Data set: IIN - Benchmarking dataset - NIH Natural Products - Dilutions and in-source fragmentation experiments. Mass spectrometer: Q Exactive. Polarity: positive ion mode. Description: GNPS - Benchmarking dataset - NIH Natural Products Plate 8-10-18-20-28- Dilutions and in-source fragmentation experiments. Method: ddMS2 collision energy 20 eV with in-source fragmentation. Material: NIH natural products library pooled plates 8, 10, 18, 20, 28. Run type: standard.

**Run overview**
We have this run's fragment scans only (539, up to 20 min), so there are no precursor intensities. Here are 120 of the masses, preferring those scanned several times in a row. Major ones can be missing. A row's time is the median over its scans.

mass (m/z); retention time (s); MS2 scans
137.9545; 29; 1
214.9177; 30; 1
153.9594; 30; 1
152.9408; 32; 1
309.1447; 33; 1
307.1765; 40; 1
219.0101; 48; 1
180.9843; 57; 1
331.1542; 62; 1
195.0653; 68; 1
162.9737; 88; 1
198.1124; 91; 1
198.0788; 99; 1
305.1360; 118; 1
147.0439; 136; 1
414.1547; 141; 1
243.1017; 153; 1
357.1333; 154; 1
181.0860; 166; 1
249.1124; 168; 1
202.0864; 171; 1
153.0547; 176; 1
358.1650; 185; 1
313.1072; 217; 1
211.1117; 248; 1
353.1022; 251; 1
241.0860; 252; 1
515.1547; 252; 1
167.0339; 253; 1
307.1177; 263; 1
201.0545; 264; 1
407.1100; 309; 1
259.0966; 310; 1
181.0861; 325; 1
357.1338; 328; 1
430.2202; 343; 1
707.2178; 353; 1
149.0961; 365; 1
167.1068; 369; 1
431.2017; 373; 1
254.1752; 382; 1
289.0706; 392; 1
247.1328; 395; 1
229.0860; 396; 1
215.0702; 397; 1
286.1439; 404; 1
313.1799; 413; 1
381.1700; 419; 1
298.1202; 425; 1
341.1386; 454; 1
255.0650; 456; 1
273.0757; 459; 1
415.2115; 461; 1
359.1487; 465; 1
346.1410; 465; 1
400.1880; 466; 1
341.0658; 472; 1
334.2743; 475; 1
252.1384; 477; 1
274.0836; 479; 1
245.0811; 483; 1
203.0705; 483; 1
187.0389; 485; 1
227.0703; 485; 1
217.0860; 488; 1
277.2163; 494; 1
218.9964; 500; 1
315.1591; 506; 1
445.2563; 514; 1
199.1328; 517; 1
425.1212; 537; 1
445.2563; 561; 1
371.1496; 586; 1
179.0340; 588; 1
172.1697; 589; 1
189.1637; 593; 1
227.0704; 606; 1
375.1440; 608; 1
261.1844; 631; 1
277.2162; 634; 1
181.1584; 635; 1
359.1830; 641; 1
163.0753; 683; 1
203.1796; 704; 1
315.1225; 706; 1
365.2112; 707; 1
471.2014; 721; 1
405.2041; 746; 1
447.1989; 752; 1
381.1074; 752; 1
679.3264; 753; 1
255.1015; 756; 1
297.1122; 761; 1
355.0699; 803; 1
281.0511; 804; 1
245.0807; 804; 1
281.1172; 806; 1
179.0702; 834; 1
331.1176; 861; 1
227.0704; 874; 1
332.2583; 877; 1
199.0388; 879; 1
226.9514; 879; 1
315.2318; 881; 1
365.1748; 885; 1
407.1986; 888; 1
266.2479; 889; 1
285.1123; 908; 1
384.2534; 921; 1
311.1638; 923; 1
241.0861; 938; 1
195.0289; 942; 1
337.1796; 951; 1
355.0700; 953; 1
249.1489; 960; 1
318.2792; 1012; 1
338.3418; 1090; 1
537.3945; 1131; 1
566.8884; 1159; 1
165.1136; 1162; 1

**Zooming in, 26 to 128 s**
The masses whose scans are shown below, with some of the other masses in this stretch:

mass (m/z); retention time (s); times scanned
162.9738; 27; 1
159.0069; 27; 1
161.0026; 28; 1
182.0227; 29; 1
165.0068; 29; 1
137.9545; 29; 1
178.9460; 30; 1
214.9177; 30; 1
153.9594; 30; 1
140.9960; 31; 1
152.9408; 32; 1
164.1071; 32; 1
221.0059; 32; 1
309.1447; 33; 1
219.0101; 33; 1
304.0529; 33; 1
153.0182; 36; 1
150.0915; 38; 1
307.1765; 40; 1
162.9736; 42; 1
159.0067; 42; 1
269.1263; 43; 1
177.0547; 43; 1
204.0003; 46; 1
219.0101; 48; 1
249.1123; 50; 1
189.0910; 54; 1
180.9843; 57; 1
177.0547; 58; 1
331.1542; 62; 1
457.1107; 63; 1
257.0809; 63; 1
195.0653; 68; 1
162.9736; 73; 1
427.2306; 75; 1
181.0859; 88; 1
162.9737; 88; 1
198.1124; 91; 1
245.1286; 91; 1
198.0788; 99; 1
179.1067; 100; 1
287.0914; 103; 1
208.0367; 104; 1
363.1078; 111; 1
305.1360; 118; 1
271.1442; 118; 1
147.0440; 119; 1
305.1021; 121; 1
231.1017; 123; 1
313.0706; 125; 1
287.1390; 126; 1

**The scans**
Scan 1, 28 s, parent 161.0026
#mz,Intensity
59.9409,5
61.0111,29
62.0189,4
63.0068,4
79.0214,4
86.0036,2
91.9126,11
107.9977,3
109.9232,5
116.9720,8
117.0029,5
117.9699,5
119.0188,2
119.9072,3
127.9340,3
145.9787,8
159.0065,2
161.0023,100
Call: Likely inorganic or metal-containing ion.

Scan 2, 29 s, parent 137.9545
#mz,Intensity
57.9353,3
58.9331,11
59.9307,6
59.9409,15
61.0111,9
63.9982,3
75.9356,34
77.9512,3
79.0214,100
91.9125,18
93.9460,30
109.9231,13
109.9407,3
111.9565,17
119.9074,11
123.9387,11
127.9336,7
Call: Likely inorganic or metal-containing ion.

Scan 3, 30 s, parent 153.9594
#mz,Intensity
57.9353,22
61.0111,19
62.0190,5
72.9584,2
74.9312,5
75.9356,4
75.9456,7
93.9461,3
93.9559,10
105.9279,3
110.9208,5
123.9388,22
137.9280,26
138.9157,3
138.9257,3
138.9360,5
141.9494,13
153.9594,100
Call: Likely inorganic or metal-containing ion.

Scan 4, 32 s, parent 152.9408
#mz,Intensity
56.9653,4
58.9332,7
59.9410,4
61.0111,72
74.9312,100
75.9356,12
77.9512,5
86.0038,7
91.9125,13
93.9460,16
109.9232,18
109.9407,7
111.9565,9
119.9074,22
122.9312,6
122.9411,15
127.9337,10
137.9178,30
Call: Likely inorganic or metal-containing ion.

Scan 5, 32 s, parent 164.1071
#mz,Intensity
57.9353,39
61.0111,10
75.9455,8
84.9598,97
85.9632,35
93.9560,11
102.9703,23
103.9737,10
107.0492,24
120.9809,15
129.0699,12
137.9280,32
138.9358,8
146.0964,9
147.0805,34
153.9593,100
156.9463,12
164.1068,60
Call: Ion formula probably C10H14NO+. Much of the strong signal is not assigned to this ion.

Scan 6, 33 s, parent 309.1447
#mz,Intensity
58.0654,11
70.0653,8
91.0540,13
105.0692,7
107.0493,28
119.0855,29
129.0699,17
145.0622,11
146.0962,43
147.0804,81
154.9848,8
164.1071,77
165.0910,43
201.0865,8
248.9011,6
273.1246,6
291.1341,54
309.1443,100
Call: Neutral formula C15H22N2O6 ([M+H-H2O]+); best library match 4-amino-2-hydroxy-5-[[1-hydroxy-1-(5-oxo-6-bicyclo[4.1.0]hept-3-enyl)propan-2-yl]amino]-5-oxopentanoic acid, SMILES CC(N=C(O)C(N)CC(O)C(=O)O)C(O)C12CC1CC=CC2=O. A positional isomer or stereoisomer could give the same spectrum. Class: Organic acids and derivatives > Carboxylic acids and derivatives.
Peak formulas, by exact mass:
  58.0654 C3H8N+
  70.0653 C4H8N+
  91.0540 C7H7+
  105.0692 C8H9+
  107.0493 C7H7O+ (piece *C12CC1CC=CC2=O)
  119.0855 C9H11+
  129.0699 C10H9+
  146.0962 C10H12N+
  147.0804 C10H11O+
  164.1071 C10H14NO+
  165.0910 C10H13O2+ (piece *C(C)C(O)C12CC1CC=CC2=O)
  291.1341 C15H19N2O4+ (H2O lost)
  309.1443 C15H21N2O5+ (precursor)

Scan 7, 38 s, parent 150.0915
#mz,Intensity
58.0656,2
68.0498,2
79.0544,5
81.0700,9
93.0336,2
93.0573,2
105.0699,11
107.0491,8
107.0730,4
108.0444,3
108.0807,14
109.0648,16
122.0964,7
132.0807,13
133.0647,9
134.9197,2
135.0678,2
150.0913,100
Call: Composition C9H12NO+; not identified further.
Peak formulas, by exact mass:
  58.0656 C3H8N+ (C6H4O lost)
  68.0498 C4H6N+ (C5H6O lost)
  79.0544 C6H7+ (C3H5NO lost)
  81.0700 C6H9+ (C3H3NO lost)
  93.0336 C6H5O+ (C3H7N lost)
  93.0573 C6H7N+•
  105.0699 C8H9+ (CH3NO lost)
  107.0491 C7H7O+ (C2H5N lost)
  107.0730 C7H9N+•
  108.0444 C6H6NO+ (C3H6 lost)
  108.0807 C7H10N+ (C2H2O lost)
  109.0648 C7H9O+ (C2H3N lost)
  122.0964 C8H12N+ (CO lost)
  132.0807 C9H10N+ (H2O lost)
  133.0647 C9H9O+ (NH3 lost)
  150.0913 C9H12NO+ (precursor)

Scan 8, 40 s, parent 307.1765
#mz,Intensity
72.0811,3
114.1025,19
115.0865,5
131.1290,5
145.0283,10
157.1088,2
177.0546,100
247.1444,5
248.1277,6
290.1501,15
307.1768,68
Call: Level 2: Feruloyl agmatine | C15H22N4O3 | [M+H]+ | COc1cc(C=CC(=O)NCCCCN=C(N)N)ccc1O. Compound class: Cinnamic acids and derivatives.
Peak formulas, by exact mass:
  72.0811 C4H10N+
  114.1025 C5H12N3+ (piece *CCCCN=C(N)N)
  131.1290 C5H15N4+ (piece *NCCCCN=C(N)N)
  145.0283 C9H5O2+
  177.0546 C10H9O3+ feruloyl acylium
  307.1768 C15H23N4O3+ (precursor)

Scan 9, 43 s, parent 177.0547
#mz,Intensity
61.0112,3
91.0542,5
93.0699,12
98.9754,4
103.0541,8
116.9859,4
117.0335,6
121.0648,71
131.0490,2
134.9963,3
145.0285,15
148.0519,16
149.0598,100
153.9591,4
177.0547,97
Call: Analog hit: Caffeic acid | O=C(O)C=Cc1ccc(O)c(O)c1 | [M+H-H2O]+ | delta +14.0157 | +CH2. That gives C10H9O3+. The link is tentative.
Peak formulas, by exact mass:
  93.0699 C7H9+ (C3O3 lost)
  103.0541 C8H7+ (C2H2O3 lost)
  117.0335 C8H5O+ (C2H4O2 lost)
  121.0648 C8H9O+ (C2O2 lost)
  131.0490 C9H7O+ (CH2O2 lost)
  145.0285 C9H5O2+ (CH4O lost)
  149.0598 C9H9O2+ (CO lost)
  177.0547 C10H9O3+ (precursor)

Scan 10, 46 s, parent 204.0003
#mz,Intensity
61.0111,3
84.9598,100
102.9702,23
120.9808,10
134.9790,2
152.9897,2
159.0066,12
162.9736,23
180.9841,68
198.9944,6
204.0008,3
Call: Likely inorganic or metal-containing ion.

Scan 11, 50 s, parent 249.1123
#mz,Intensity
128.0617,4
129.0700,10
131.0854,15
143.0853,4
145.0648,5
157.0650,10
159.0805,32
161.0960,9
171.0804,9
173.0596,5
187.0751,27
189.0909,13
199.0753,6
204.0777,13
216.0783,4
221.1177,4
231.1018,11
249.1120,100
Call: Composition C14H17O4+; not identified further.
Peak formulas, by exact mass:
  128.0617 C10H8+•
  129.0700 C10H9+
  131.0854 C10H11+
  143.0853 C11H11+
  145.0648 C10H9O+
  157.0650 C11H9O+ (C3H8O3 lost)
  159.0805 C11H11O+ (C3H6O3 lost)
  161.0960 C11H13O+ (C3H4O3 lost)
  171.0804 C12H11O+ (C2H6O3 lost)
  173.0596 C11H9O2+ (C3H8O2 lost)
  187.0751 C12H11O2+ (C2H6O2 lost)
  189.0909 C12H13O2+ (C2H4O2 lost)
  199.0753 C13H11O2+
  204.0777 C12H12O3+•
  216.0783 C13H12O3+•
  221.1177 C13H17O3+ (CO lost)
  231.1018 C14H15O3+ (H2O lost)
  249.1120 C14H17O4+ (precursor)

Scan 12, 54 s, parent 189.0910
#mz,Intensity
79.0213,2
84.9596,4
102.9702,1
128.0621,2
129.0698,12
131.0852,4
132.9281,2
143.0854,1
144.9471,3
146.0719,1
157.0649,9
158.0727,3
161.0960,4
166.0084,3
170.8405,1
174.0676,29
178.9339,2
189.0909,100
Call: Composition C12H13O2+; not identified further.
Peak formulas, by exact mass:
  129.0698 C10H9+ (C2H4O2 lost)
  131.0852 C10H11+ (C2H2O2 lost)
  143.0854 C11H11+ (CH2O2 lost)
  157.0649 C11H9O+ (CH4O lost)
  158.0727 C11H10O+•
  161.0960 C11H13O+ (CO lost)
  174.0676 C11H10O2+•
  189.0909 C12H13O2+ (precursor)

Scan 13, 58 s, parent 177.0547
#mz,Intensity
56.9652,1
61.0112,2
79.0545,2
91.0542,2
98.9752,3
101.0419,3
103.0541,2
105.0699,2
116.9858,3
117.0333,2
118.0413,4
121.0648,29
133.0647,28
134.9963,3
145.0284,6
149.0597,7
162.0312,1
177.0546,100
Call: Tentative: herniarin (C10H8O3, [M+H]+), o1c(=O)ccc2ccc(OC)cc12, or a close isomer. Class: Phenylpropanoids and polyketides / Coumarins and derivatives.
Peak formulas, by exact mass:
  79.0545 C6H7+ (C4H2O3 lost)
  91.0542 C7H7+ (C3H2O3 lost)
  103.0541 C8H7+ (C2H2O3 lost)
  105.0699 C8H9+ (C2O3 lost)
  118.0413 C8H6O+•
  121.0648 C8H9O+ (C2O2 lost)
  133.0647 C9H9O+ (CO2 lost)
  149.0597 C9H9O2+ (CO lost)
  177.0546 C10H9O3+ (precursor)

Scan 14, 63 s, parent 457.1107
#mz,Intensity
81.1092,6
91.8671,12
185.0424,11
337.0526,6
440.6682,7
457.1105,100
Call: Likely formula C21H22O10 ([M+Na]+, ion C21H22NaO10+).

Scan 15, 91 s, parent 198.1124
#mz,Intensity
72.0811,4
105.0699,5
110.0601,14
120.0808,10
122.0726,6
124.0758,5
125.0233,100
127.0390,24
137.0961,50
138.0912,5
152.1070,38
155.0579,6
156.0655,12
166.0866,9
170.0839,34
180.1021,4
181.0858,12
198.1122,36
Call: Composition C10H16NO3+; not identified further.
Peak formulas, by exact mass:
  105.0699 C8H9+ (C2H7NO3 lost)
  110.0601 C6H8NO+ (C4H8O2 lost)
  120.0808 C8H10N+ (C2H6O3 lost)
  124.0758 C7H10NO+ (C3H6O2 lost)
  125.0233 C6H5O3+ (C4H11N lost)
  127.0390 C6H7O3+ (C4H9N lost)
  137.0961 C9H13O+ (CH3NO2 lost)
  138.0912 C8H12NO+ (C2H4O2 lost)
  152.1070 C9H14NO+ (CH2O2 lost)
  156.0655 C7H10NO3+ (C3H6 lost)
  166.0866 C9H12NO2+ (CH4O lost)
  180.1021 C10H14NO2+ (H2O lost)
  181.0858 C10H13O3+ (NH3 lost)
  198.1122 C10H16NO3+ (precursor)

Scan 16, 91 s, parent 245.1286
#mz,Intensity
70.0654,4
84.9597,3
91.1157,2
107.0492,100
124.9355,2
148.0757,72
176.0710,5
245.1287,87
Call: Composition C14H17N2O2+; not identified further.
Peak formulas, by exact mass:
  70.0654 C4H8N+
  107.0492 C7H7O+
  148.0757 C9H10NO+ (C5H7NO lost)
  176.0710 C10H10NO2+ (C4H7N lost)
  245.1287 C14H17N2O2+ (precursor)

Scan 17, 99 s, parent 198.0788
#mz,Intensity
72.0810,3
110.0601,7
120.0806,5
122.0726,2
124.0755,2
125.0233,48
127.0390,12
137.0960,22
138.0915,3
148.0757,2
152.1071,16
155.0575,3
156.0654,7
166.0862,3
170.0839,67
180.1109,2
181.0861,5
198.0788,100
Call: Mass differences fit CO to 170.0839. Fragments with one fitting formula: 137.0960 C9H13O+, 120.0806 C8H10N+.

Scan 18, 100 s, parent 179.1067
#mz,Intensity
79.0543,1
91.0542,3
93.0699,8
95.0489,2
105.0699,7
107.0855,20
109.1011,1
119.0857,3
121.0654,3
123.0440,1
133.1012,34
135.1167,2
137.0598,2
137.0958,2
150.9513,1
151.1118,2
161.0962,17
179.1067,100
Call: Composition C11H15O2+; not identified further.
Peak formulas, by exact mass:
  91.0542 C7H7+ (C4H8O2 lost)
  93.0699 C7H9+ (C4H6O2 lost)
  95.0489 C6H7O+ (C5H8O lost)
  105.0699 C8H9+ (C3H6O2 lost)
  107.0855 C8H11+ (C3H4O2 lost)
  109.1011 C8H13+ (C3H2O2 lost)
  119.0857 C9H11+ (C2H4O2 lost)
  121.0654 C8H9O+ (C3H6O lost)
  123.0440 C7H7O2+ (C4H8 lost)
  133.1012 C10H13+ (CH2O2 lost)
  135.1167 C10H15+ (CO2 lost)
  137.0598 C8H9O2+ (C3H6 lost)
  137.0958 C9H13O+ (C2H2O lost)
  151.1118 C10H15O+ (CO lost)
  161.0962 C11H13O+ (H2O lost)
  179.1067 C11H15O2+ (precursor)

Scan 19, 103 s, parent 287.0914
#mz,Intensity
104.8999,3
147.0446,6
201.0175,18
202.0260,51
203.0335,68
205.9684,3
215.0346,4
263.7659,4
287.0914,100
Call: Likely formula C16H14O5 ([M+H]+, ion C16H15O5+).
Peak formulas, by exact mass:
  147.0446 C9H7O2+
  202.0260 C11H6O4+•
  203.0335 C11H7O4+ (C5H8O lost)
  215.0346 C12H7O4+ (C4H8O lost)
  287.0914 C16H15O5+ (precursor)
Chance of each structure:
  Pabulenol, C=C(C)C(O)COc1c2ccoc2cc2oc(=O)ccc12 as [M+H]+, p=0.29
  Oxypeucedanin, CC1(C)OC1COc1c2ccoc2cc2oc(=O)ccc12 as [M+H]+, p=0.15
  Oxypeucedanin, CC(C)(O)C(O)COc1c2ccoc2cc2oc(=O)ccc12 as [M+H-H2O]+, p=0.03
  none of these, p=0.53

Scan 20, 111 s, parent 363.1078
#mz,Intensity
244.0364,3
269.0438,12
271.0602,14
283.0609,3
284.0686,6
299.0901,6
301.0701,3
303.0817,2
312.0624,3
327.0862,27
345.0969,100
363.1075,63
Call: Likely formula C18H18O8 ([M+H]+, ion C18H19O8+). Class: Benzopyrans.
Peak formulas, by exact mass:
  269.0438 C15H9O5+
  271.0602 C15H11O5+ (C3H8O3 lost)
  327.0862 C18H15O6+ (2 H2O lost)
  345.0969 C18H17O7+ (H2O lost)
  363.1075 C18H19O8+ (precursor)

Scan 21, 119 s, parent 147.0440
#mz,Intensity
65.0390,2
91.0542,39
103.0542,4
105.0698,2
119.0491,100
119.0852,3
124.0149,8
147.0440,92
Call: Composition C9H7O2+; not identified further.
Peak formulas, by exact mass:
  91.0542 C7H7+ (C2O2 lost)
  119.0491 C8H7O+ (CO lost)
  147.0440 C9H7O2+ (precursor)

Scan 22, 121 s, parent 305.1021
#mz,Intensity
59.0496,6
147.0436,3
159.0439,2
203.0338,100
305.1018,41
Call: [M+H]+ of C16H16O6, probably Oxypeucedanin, CC(C)(O)C(O)COc1c2ccoc2cc2oc(=O)ccc12. Class: Coumarins and derivatives.
Peak formulas, by exact mass:
  59.0496 C3H7O+
  203.0338 C11H7O4+ (piece *Oc1c2ccoc2cc2oc(=O)ccc12)
  305.1018 C16H17O6+ (precursor)
Chance of each structure for C16H16O6 [M+H]+:
  Oxypeucedanin, CC(C)(O)C(O)COc1c2ccoc2cc2oc(=O)ccc12, p=0.80
  none of these, p=0.20

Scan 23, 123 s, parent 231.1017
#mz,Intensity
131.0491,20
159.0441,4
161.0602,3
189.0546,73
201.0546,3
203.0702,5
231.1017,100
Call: Composition C14H15O3+; not identified further. Class: Coumarins and derivatives.
Peak formulas, by exact mass:
  131.0491 C9H7O+
  159.0441 C10H7O2+ (C4H8O lost)
  189.0546 C11H9O3+ (C3H6 lost)
  203.0702 C12H11O3+ (C2H4 lost)
  231.1017 C14H15O3+ (precursor)

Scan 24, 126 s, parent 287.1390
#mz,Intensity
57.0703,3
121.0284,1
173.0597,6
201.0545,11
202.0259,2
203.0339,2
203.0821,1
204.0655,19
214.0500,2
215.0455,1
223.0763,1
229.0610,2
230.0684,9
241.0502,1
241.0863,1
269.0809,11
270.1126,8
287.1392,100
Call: Composition C16H19N2O3+; not identified further.
Peak formulas, by exact mass:
  57.0703 C4H9+
  121.0284 C7H5O2+
  173.0597 C11H9O2+
  201.0545 C12H9O3+ (C4H10N2 lost)
  203.0821 C11H11N2O2+ (C5H8O lost)
  204.0655 C11H10NO3+ (C5H9N lost)
  214.0500 C12H8NO3+ (C4H11N lost)
  215.0455 C11H7N2O3+ (C5H12 lost)
  223.0763 C15H11O2+
  229.0610 C12H9N2O3+ (C4H10 lost)
  230.0684 C12H10N2O3+•
  241.0863 C15H13O3+ (CH6N2 lost)
  270.1126 C16H16NO3+ (NH3 lost)
  287.1392 C16H19N2O3+ (precursor)

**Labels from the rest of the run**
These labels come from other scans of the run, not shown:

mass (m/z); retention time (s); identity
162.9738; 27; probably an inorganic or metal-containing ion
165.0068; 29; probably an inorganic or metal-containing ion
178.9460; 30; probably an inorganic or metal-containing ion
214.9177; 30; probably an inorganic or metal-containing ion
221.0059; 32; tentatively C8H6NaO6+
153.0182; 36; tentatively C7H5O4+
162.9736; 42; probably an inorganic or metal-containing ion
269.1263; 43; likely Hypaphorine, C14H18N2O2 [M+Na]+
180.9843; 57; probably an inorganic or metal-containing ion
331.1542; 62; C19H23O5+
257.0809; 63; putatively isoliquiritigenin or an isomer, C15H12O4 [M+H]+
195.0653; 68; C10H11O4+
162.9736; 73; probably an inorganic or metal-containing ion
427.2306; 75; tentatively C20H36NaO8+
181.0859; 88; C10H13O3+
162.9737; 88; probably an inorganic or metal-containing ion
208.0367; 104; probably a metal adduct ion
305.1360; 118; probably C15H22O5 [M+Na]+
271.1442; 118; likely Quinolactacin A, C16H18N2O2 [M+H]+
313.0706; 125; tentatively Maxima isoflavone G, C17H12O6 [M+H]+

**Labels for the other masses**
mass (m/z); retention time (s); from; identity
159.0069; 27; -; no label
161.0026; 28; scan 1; probably an inorganic or metal-containing ion
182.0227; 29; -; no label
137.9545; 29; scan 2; probably an inorganic or metal-containing ion
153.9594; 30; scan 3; probably an inorganic or metal-containing ion
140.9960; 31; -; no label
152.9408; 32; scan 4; probably an inorganic or metal-containing ion
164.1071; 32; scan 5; tentatively C10H14NO+ (the spectrum may be mixed)
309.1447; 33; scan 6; putatively 4-amino-2-hydroxy-5-[[1-hydroxy-1-(5-oxo-6-bicyclo[4.1.0]hept-3-enyl)propan-2-yl]amino]-5-oxopentanoic acid, C15H22N2O6 [M+H-H2O]+
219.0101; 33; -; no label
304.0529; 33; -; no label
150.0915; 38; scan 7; C9H12NO+
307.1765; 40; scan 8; putatively Feruloyl agmatine, C15H22N4O3 [M+H]+
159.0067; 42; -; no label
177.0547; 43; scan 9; C10H9O3+
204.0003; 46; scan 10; probably an inorganic or metal-containing ion
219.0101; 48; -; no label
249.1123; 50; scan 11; C14H17O4+
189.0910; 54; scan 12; C12H13O2+
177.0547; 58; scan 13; tentatively herniarin or an isomer, C10H8O3 [M+H]+
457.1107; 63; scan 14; probably C21H22O10 [M+Na]+
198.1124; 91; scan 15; C10H16NO3+
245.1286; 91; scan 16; C14H17N2O2+
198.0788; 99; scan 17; no label
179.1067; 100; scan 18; C11H15O2+
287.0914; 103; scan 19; probably C16H14O5 [M+H]+
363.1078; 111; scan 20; probably C18H18O8 [M+H]+
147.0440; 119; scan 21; C9H7O2+
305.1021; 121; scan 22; likely Oxypeucedanin, C16H16O6 [M+H]+
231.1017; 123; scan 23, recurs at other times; C14H15O3+ (perhaps background, or a peak's tail)
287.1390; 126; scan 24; C16H19N2O3+